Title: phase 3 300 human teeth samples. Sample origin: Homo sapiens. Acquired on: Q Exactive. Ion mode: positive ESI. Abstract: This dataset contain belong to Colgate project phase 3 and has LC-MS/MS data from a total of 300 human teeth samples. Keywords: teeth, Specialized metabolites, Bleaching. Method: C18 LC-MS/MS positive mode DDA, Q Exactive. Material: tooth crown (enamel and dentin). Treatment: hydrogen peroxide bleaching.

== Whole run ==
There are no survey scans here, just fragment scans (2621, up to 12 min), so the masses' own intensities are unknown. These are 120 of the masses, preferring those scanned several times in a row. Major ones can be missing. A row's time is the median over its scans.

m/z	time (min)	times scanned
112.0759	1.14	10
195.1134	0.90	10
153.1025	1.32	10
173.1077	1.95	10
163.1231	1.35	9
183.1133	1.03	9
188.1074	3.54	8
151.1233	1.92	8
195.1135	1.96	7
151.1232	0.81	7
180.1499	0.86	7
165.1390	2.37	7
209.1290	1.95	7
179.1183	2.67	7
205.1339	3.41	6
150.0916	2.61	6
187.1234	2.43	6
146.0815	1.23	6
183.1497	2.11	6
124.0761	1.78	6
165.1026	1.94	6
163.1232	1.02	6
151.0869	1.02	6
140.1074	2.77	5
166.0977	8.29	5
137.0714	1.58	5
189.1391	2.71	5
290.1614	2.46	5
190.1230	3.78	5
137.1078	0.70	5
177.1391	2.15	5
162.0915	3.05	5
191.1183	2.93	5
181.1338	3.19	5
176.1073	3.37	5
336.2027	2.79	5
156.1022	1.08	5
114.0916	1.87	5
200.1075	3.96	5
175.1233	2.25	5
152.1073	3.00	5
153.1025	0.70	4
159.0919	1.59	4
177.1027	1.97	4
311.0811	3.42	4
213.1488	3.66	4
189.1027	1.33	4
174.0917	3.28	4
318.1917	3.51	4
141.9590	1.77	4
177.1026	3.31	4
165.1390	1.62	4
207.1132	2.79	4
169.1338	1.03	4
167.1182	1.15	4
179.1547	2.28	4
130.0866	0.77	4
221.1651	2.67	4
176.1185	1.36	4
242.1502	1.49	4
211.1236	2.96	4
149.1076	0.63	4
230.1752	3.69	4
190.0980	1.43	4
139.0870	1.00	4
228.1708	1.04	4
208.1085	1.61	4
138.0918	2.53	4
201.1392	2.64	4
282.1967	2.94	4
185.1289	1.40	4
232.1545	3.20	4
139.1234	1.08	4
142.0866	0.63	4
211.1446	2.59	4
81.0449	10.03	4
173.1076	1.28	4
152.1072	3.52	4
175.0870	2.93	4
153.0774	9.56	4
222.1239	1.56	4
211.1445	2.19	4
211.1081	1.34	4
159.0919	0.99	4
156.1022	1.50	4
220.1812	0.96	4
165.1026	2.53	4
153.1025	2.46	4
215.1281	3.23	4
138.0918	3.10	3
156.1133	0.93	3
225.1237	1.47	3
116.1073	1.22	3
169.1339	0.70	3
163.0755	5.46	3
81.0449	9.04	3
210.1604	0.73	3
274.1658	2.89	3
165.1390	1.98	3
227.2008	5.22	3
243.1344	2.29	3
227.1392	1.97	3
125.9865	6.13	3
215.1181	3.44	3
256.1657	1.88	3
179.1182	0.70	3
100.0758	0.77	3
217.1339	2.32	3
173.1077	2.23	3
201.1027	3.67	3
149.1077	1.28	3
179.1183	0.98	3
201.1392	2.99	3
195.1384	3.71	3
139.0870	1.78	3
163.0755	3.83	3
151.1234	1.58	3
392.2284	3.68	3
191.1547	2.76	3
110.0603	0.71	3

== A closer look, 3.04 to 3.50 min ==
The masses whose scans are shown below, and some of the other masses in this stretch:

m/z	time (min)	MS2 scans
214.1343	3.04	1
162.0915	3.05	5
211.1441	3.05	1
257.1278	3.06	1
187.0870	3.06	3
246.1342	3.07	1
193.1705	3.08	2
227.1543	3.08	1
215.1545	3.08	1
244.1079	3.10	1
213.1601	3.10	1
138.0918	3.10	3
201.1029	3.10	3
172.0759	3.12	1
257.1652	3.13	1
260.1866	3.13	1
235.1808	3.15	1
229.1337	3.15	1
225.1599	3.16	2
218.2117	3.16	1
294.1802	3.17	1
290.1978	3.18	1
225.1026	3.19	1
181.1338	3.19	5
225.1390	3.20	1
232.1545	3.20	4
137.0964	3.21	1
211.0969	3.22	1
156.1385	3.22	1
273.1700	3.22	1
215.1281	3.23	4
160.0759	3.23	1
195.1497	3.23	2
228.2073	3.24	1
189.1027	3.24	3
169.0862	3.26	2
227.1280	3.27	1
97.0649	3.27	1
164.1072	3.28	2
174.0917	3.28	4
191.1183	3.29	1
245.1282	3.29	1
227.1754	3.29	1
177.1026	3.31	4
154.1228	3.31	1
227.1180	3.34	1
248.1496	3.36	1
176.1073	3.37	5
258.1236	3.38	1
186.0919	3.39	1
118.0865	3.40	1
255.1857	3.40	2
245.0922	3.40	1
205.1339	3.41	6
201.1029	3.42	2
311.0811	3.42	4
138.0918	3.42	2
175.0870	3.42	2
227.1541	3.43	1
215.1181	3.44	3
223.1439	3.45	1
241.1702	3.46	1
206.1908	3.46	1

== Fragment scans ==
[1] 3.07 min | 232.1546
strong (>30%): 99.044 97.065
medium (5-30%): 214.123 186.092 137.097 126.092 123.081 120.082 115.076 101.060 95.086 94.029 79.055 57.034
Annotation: Likely formula C11H18O4 ([M+NH4]+, ion C11H22NO4+).
Peak assignments: 137.097 C9H13O+; 123.081 C8H11O+; 115.076 C6H11O2+; 101.060 C5H9O2+; 99.044 C5H7O2+; 97.065 C6H9O+; 95.086 C7H11+; 79.055 C6H7+; 57.034 C3H5O+

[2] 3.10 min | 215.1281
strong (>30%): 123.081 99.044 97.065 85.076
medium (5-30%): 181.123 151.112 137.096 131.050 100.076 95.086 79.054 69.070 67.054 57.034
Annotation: Comes out with scan 1, and together they fit one molecule, C11H18O4, as [M+NH4]+ there and [M+H]+ here. That would make the ion C11H19O4+.
Peak assignments: 151.112 C10H15O+; 137.096 C9H13O+; 131.050 C9H7O+; 123.081 C8H11O+; 99.044 C5H7O2+; 97.065 C6H9O+; 95.086 C7H11+; 79.054 C6H7+; 69.070 C5H9+; 67.054 C5H7+; 57.034 C3H5O+

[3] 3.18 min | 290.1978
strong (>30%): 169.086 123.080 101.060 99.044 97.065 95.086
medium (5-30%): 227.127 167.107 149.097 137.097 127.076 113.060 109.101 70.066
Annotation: The ion is C14H28NO5+.
Peak assignments: 227.127 C12H19O4+; 149.097 C10H13O+; 137.097 C9H13O+; 127.076 C7H11O2+; 123.080 C8H11O+; 113.060 C6H9O2+; 109.101 C8H13+; 101.060 C5H9O2+; 99.044 C5H7O2+; 97.065 C6H9O+; 95.086 C7H11+

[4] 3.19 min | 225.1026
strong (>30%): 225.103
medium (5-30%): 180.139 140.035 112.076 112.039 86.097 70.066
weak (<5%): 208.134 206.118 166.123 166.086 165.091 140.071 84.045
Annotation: Best ion formula, uncertain: C14H13N2O+. This ion alone may not settle the call.

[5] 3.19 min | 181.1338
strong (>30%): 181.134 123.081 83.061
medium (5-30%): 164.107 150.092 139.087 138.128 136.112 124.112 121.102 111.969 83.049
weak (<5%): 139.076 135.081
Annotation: The ion is C10H17N2O+.
Peak assignments: 181.134 C10H17N2O+ (precursor); 164.107 C10H14NO+; 150.092 C9H12NO+; 139.087 C7H11N2O+; 138.128 C9H16N+; 136.112 C9H14N+; 135.081 C9H11O+; 124.112 C8H14N+; 123.081 C8H11O+; 121.102 C9H13+; 83.061 C4H7N2+; 83.049 C5H7O+

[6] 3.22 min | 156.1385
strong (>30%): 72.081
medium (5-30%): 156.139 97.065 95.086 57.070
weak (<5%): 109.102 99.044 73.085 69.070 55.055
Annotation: Likely formula C9H17NO ([M+H]+, ion C9H18NO+).
Peak assignments: 156.139 C9H18NO+ (precursor); 97.065 C6H9O+; 95.086 C7H11+; 72.081 C4H10N+; 57.070 C4H9+; 55.055 C4H7+

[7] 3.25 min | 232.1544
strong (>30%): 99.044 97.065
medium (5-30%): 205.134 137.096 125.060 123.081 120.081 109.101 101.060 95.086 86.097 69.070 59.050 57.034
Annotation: The ion is C11H22NO4+.
Peak assignments: 137.096 C9H13O+; 125.060 C7H9O2+; 123.081 C8H11O+; 109.101 C8H13+; 101.060 C5H9O2+; 99.044 C5H7O2+; 97.065 C6H9O+; 95.086 C7H11+; 69.070 C5H9+; 59.050 C3H7O+; 57.034 C3H5O+

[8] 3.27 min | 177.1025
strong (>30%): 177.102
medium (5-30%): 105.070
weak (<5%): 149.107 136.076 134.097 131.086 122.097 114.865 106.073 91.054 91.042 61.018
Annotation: The ion is C10H13N2O+.
Peak assignments: 177.102 C10H13N2O+ (precursor); 149.107 C9H13N2+; 136.076 C8H10NO+; 134.097 C9H12N+; 122.097 C8H12N+; 105.070 C8H9+; 91.054 C7H7+; 91.042 C6H5N+•

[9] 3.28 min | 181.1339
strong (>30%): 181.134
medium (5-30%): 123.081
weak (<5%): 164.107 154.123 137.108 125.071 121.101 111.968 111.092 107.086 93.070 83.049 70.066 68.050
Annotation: The ion is C10H17N2O+.
Peak assignments: 181.134 C10H17N2O+ (precursor); 164.107 C10H14NO+; 154.123 C9H16NO+; 137.108 C8H13N2+; 125.071 C6H9N2O+; 123.081 C8H11O+; 121.101 C9H13+; 111.092 C6H11N2+; 107.086 C8H11+; 93.070 C7H9+; 83.049 C5H7O+; 70.066 C4H8N+; 68.050 C4H6N+

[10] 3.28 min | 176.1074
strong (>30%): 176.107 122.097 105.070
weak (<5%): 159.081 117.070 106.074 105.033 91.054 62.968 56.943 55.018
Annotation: The ion is C11H14NO+.
Peak assignments: 176.107 C11H14NO+ (precursor); 159.081 C11H11O+; 122.097 C8H12N+; 117.070 C9H9+; 105.070 C8H9+; 55.018 C3H3O+

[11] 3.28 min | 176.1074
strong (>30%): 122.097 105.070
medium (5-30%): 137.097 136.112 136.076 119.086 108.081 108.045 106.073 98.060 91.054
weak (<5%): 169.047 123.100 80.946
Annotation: The ion is C11H14NO+.
Peak assignments: 137.097 C9H13O+; 136.076 C8H10NO+; 122.097 C8H12N+; 119.086 C9H11+; 108.081 C7H10N+; 108.045 C6H6NO+; 105.070 C8H9+; 98.060 C5H8NO+; 91.054 C7H7+

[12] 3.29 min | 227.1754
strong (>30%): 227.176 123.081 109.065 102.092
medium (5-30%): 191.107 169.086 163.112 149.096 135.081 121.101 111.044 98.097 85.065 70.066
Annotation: Best ion formula, uncertain: C12H23N2O2+.
Peak assignments: 227.176 C12H23N2O2+ (precursor); 163.112 C11H15O+; 149.096 C10H13O+; 135.081 C9H11O+; 123.081 C8H11O+; 121.101 C9H13+; 111.044 C6H7O2+; 109.065 C7H9O+; 102.092 C5H12NO+; 98.097 C6H12N+; 85.065 C5H9O+; 70.066 C4H8N+

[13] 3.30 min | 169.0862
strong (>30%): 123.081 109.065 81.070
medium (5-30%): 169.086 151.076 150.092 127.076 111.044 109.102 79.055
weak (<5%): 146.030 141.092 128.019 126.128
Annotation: The ion is C9H13O3+.
Peak assignments: 169.086 C9H13O3+ (precursor); 151.076 C9H11O2+; 141.092 C8H13O2+; 127.076 C7H11O2+; 123.081 C8H11O+; 111.044 C6H7O2+; 109.065 C7H9O+; 81.070 C6H9+; 79.055 C6H7+

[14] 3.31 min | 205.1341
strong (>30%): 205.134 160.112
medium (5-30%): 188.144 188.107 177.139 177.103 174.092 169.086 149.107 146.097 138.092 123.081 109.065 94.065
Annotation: The ion is C12H17N2O+.
Peak assignments: 205.134 C12H17N2O+ (precursor); 188.107 C12H14NO+; 177.139 C11H17N2+; 177.103 C10H13N2O+; 174.092 C11H12NO+; 160.112 C11H14N+; 149.107 C9H13N2+; 146.097 C10H12N+; 138.092 C8H12NO+; 123.081 C8H11O+; 109.065 C7H9O+; 94.065 C6H8N+

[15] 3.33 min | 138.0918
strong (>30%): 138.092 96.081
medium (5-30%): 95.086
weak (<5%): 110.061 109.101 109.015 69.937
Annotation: Likely formula C8H11NO ([M+H]+, ion C8H12NO+).
Peak assignments: 138.092 C8H12NO+ (precursor); 96.081 C6H10N+; 95.086 C7H11+
Ranked candidates for C8H11NO [M+H]+: 2-Acetyl-1-ethylpyrrole, CCn1cccc1C(C)=O 0.28; something else 0.72

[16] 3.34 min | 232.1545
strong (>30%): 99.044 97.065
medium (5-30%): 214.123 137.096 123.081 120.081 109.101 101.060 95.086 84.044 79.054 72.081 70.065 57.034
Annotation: Likely formula C11H18O4 ([M+NH4]+, ion C11H22NO4+).
Peak assignments: 137.096 C9H13O+; 123.081 C8H11O+; 109.101 C8H13+; 101.060 C5H9O2+; 99.044 C5H7O2+; 97.065 C6H9O+; 95.086 C7H11+; 79.054 C6H7+; 57.034 C3H5O+

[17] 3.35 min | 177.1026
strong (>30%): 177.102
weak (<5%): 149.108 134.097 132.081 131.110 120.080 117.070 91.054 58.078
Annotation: Likely formula C10H12N2O ([M+H]+, ion C10H13N2O+).
Peak assignments: 177.102 C10H13N2O+ (precursor); 149.108 C9H13N2+; 134.097 C9H12N+; 132.081 C9H10N+; 120.080 C8H10N+; 117.070 C9H9+; 91.054 C7H7+

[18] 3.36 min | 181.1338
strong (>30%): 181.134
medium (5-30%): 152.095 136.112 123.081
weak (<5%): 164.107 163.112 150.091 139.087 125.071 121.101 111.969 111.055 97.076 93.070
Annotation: The ion is C10H17N2O+.
Peak assignments: 181.134 C10H17N2O+ (precursor); 164.107 C10H14NO+; 152.095 C8H12N2O+•; 150.091 C9H12NO+; 139.087 C7H11N2O+; 136.112 C9H14N+; 125.071 C6H9N2O+; 123.081 C8H11O+; 121.101 C9H13+; 111.055 C5H7N2O+; 97.076 C5H9N2+; 93.070 C7H9+

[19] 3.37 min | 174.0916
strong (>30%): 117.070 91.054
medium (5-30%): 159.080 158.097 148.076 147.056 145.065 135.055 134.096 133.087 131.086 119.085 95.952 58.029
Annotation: The ion is C11H12NO+.
Peak assignments: 148.076 C9H10NO+; 145.065 C10H9O+; 131.086 C10H11+; 119.085 C9H11+; 117.070 C9H9+; 91.054 C7H7+; 58.029 C2H4NO+

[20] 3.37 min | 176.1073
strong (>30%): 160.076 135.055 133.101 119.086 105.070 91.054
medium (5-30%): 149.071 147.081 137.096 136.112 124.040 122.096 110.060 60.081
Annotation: The ion is C11H14NO+.
Peak assignments: 160.076 C10H10NO+; 147.081 C10H11O+; 137.096 C9H13O+; 133.101 C10H13+; 122.096 C8H12N+; 119.086 C9H11+; 110.060 C6H8NO+; 105.070 C8H9+; 91.054 C7H7+; 60.081 C3H10N+

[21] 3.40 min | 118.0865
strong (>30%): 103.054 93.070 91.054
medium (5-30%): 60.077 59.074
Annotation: Best ion formula, uncertain: C5H12NO2+. Much of the strong signal is not assigned to this ion.

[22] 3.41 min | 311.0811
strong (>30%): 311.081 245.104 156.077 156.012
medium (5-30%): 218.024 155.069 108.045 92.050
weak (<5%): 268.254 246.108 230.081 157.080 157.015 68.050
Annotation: Level 2: Sulfadimethoxine | C12H14N4O4S | [M+H]+ | COc1cc(NS(=O)(=O)c2ccc(N)cc2)nc(OC)n1 The spectrum does not separate it from Sulfadoxine (COc1ncnc(NS(=O)(=O)c2ccc(N)cc2)c1OC). Compound class: Benzenoids / Benzene and substituted derivatives.
Peak assignments: 311.081 C12H15N4O4S+ (precursor); 245.104 C12H13N4O2+; 218.024 C6H8N3O4S+; 156.077 C6H10N3O2+; 156.012 C6H6NO2S+; 108.045 C6H6NO+; 92.050 C6H6N+

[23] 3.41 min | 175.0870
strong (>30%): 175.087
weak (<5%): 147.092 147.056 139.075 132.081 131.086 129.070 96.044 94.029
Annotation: The ion is C10H11N2O+.
Peak assignments: 175.087 C10H11N2O+ (precursor); 147.092 C9H11N2+; 147.056 C8H7N2O+; 132.081 C9H10N+; 96.044 C5H6NO+; 94.029 C5H4NO+
Ranked candidates for C10H10N2O [M+H]+: 1,3-diazatricyclo[6.3.1.04,12]dodeca-4,6,8(12)-trien-2-one, O=c1[nH]c2cccc3c2n1CCC3 0.11; 1,7-diazatricyclo[7.3.0.03,7]dodeca-3,5,8-trien-2-one, O=c1c2cccn2cc2n1CCC2 0.06; something else 0.83

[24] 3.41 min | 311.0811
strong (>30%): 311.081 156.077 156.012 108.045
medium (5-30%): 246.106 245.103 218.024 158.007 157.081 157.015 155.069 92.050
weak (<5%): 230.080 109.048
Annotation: Level 2: Sulfadimethoxine | C12H14N4O4S | [M+H]+ | COc1cc(NS(=O)(=O)c2ccc(N)cc2)nc(OC)n1 Ambiguous: Sulfadoxine (COc1ncnc(NS(=O)(=O)c2ccc(N)cc2)c1OC) fits too. Compound class: Benzene and substituted derivatives.
Peak assignments: 311.081 C12H15N4O4S+ (precursor); 245.103 C12H13N4O2+; 218.024 C6H8N3O4S+; 156.077 C6H10N3O2+; 156.012 C6H6NO2S+; 108.045 C6H6NO+; 92.050 C6H6N+

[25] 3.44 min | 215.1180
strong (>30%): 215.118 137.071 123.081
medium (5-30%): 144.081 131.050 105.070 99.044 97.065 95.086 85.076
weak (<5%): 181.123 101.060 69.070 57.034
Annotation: The ion is C13H15N2O+.
Peak assignments: 215.118 C13H15N2O+ (precursor); 144.081 C10H10N+; 137.071 C7H9N2O+; 131.050 C9H7O+; 123.081 C8H11O+; 105.070 C8H9+; 97.065 C6H9O+; 95.086 C7H11+; 85.076 C4H9N2+; 69.070 C5H9+; 57.034 C3H5O+

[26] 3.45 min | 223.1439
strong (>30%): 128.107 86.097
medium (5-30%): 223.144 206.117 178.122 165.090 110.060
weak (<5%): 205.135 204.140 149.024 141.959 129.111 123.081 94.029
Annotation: The ion is C12H19N2O2+.
Peak assignments: 223.144 C12H19N2O2+ (precursor); 206.117 C12H16NO2+; 128.107 C7H14NO+; 110.060 C6H8NO+; 86.097 C5H12N+

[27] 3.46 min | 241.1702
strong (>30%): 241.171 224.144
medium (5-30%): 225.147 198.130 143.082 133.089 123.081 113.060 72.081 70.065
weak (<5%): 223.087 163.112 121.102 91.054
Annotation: The ion is C16H21N2+.
Peak assignments: 241.171 C16H21N2+ (precursor); 224.144 C16H18N+; 91.054 C7H7+; 72.081 C4H10N+; 70.065 C4H8N+

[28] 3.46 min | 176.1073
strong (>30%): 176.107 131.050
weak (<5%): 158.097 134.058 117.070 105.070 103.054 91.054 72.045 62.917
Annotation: The ion is C11H14NO+.
Peak assignments: 176.107 C11H14NO+ (precursor); 158.097 C11H12N+; 131.050 C9H7O+

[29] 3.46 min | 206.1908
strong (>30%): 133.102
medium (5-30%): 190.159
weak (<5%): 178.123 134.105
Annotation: Likely formula C14H23N ([M+H]+, ion C14H24N+).
Peak assignments: 190.159 C13H20N+; 133.102 C10H13+

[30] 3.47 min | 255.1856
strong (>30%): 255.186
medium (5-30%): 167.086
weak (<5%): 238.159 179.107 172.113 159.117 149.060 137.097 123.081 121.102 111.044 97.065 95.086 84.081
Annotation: Tentatively N'-[(4-phenylphenyl)methyl]butane-1,4-diamine, NCCCCNCc1ccc(-c2ccccc2)cc1 (C17H22N2, [M+H]+).
Peak assignments: 255.186 C17H23N2+ (precursor); 238.159 C17H20N+; 172.113 C12H14N+; 167.086 C13H11+; 159.117 C12H15+; 121.102 C9H13+; 95.086 C7H11+; 84.081 C5H10N+
Ranked candidates for C17H22N2 [M+H]+: N'-[(4-phenylphenyl)methyl]butane-1,4-diamine, NCCCCNCc1ccc(-c2ccccc2)cc1 0.55; N'-(3,3-diphenylpropyl)ethane-1,2-diamine, NCCNCCC(c1ccccc1)c1ccccc1 0.04; something else 0.41

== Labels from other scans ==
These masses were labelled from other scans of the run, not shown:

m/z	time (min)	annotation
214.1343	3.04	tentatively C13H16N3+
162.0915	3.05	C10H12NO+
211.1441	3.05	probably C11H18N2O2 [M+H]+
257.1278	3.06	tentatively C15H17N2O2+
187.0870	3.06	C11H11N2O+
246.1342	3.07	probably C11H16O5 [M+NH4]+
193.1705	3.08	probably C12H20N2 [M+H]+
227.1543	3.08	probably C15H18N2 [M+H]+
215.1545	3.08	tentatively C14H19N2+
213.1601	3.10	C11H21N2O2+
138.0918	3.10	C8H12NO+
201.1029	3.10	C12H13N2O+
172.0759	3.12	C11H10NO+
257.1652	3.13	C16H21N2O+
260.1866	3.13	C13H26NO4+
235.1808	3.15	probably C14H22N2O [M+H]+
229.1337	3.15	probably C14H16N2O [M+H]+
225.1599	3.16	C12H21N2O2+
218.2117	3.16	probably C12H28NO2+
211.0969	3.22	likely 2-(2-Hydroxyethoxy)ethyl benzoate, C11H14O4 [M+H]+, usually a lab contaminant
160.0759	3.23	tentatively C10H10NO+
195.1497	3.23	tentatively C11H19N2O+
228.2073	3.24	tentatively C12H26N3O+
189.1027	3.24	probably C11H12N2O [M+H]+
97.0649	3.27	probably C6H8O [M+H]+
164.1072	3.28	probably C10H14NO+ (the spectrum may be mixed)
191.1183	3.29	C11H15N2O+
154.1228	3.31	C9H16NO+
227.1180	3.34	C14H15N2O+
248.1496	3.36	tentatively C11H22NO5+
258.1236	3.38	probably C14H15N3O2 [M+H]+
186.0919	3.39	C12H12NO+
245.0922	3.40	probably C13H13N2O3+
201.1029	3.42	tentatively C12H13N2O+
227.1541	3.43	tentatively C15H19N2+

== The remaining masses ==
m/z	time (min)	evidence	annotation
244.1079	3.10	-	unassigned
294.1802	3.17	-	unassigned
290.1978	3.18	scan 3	C14H28NO5+
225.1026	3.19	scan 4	tentatively C14H13N2O+
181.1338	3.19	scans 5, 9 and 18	C10H17N2O+
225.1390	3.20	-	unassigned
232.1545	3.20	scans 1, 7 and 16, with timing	probably [M+NH4]+ of the molecule that gives 215.1281 (C11H18O4)
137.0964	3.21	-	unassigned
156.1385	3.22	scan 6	probably C9H17NO [M+H]+
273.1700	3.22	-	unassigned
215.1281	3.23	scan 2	probably C11H18O4 [M+H]+
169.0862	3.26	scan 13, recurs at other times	C9H13O3+ (perhaps background, or a peak's tail)
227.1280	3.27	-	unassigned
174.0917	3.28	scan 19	C11H12NO+
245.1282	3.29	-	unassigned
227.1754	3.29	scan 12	tentatively C12H23N2O2+
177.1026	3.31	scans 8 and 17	probably C10H12N2O [M+H]+
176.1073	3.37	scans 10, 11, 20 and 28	C11H14NO+
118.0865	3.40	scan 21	tentatively C5H12NO2+ (the spectrum may be mixed)
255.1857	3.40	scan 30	tentatively N'-[(4-phenylphenyl)methyl]butane-1,4-diamine, C17H22N2 [M+H]+
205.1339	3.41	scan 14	C12H17N2O+
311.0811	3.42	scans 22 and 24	putatively Sulfadimethoxine or an isomer, C12H14N4O4S [M+H]+, often an added standard
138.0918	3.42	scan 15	probably C8H11NO [M+H]+
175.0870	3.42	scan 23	C10H11N2O+
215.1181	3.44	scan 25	C13H15N2O+
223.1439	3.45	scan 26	C12H19N2O2+
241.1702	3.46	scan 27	C16H21N2+
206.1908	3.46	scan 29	probably C14H23N [M+H]+

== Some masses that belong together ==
- At 3.23 min, 2 masses probably come from one molecule, C11H18O4: 215.1281 [M+H]+ and 232.1545 [M+NH4]+.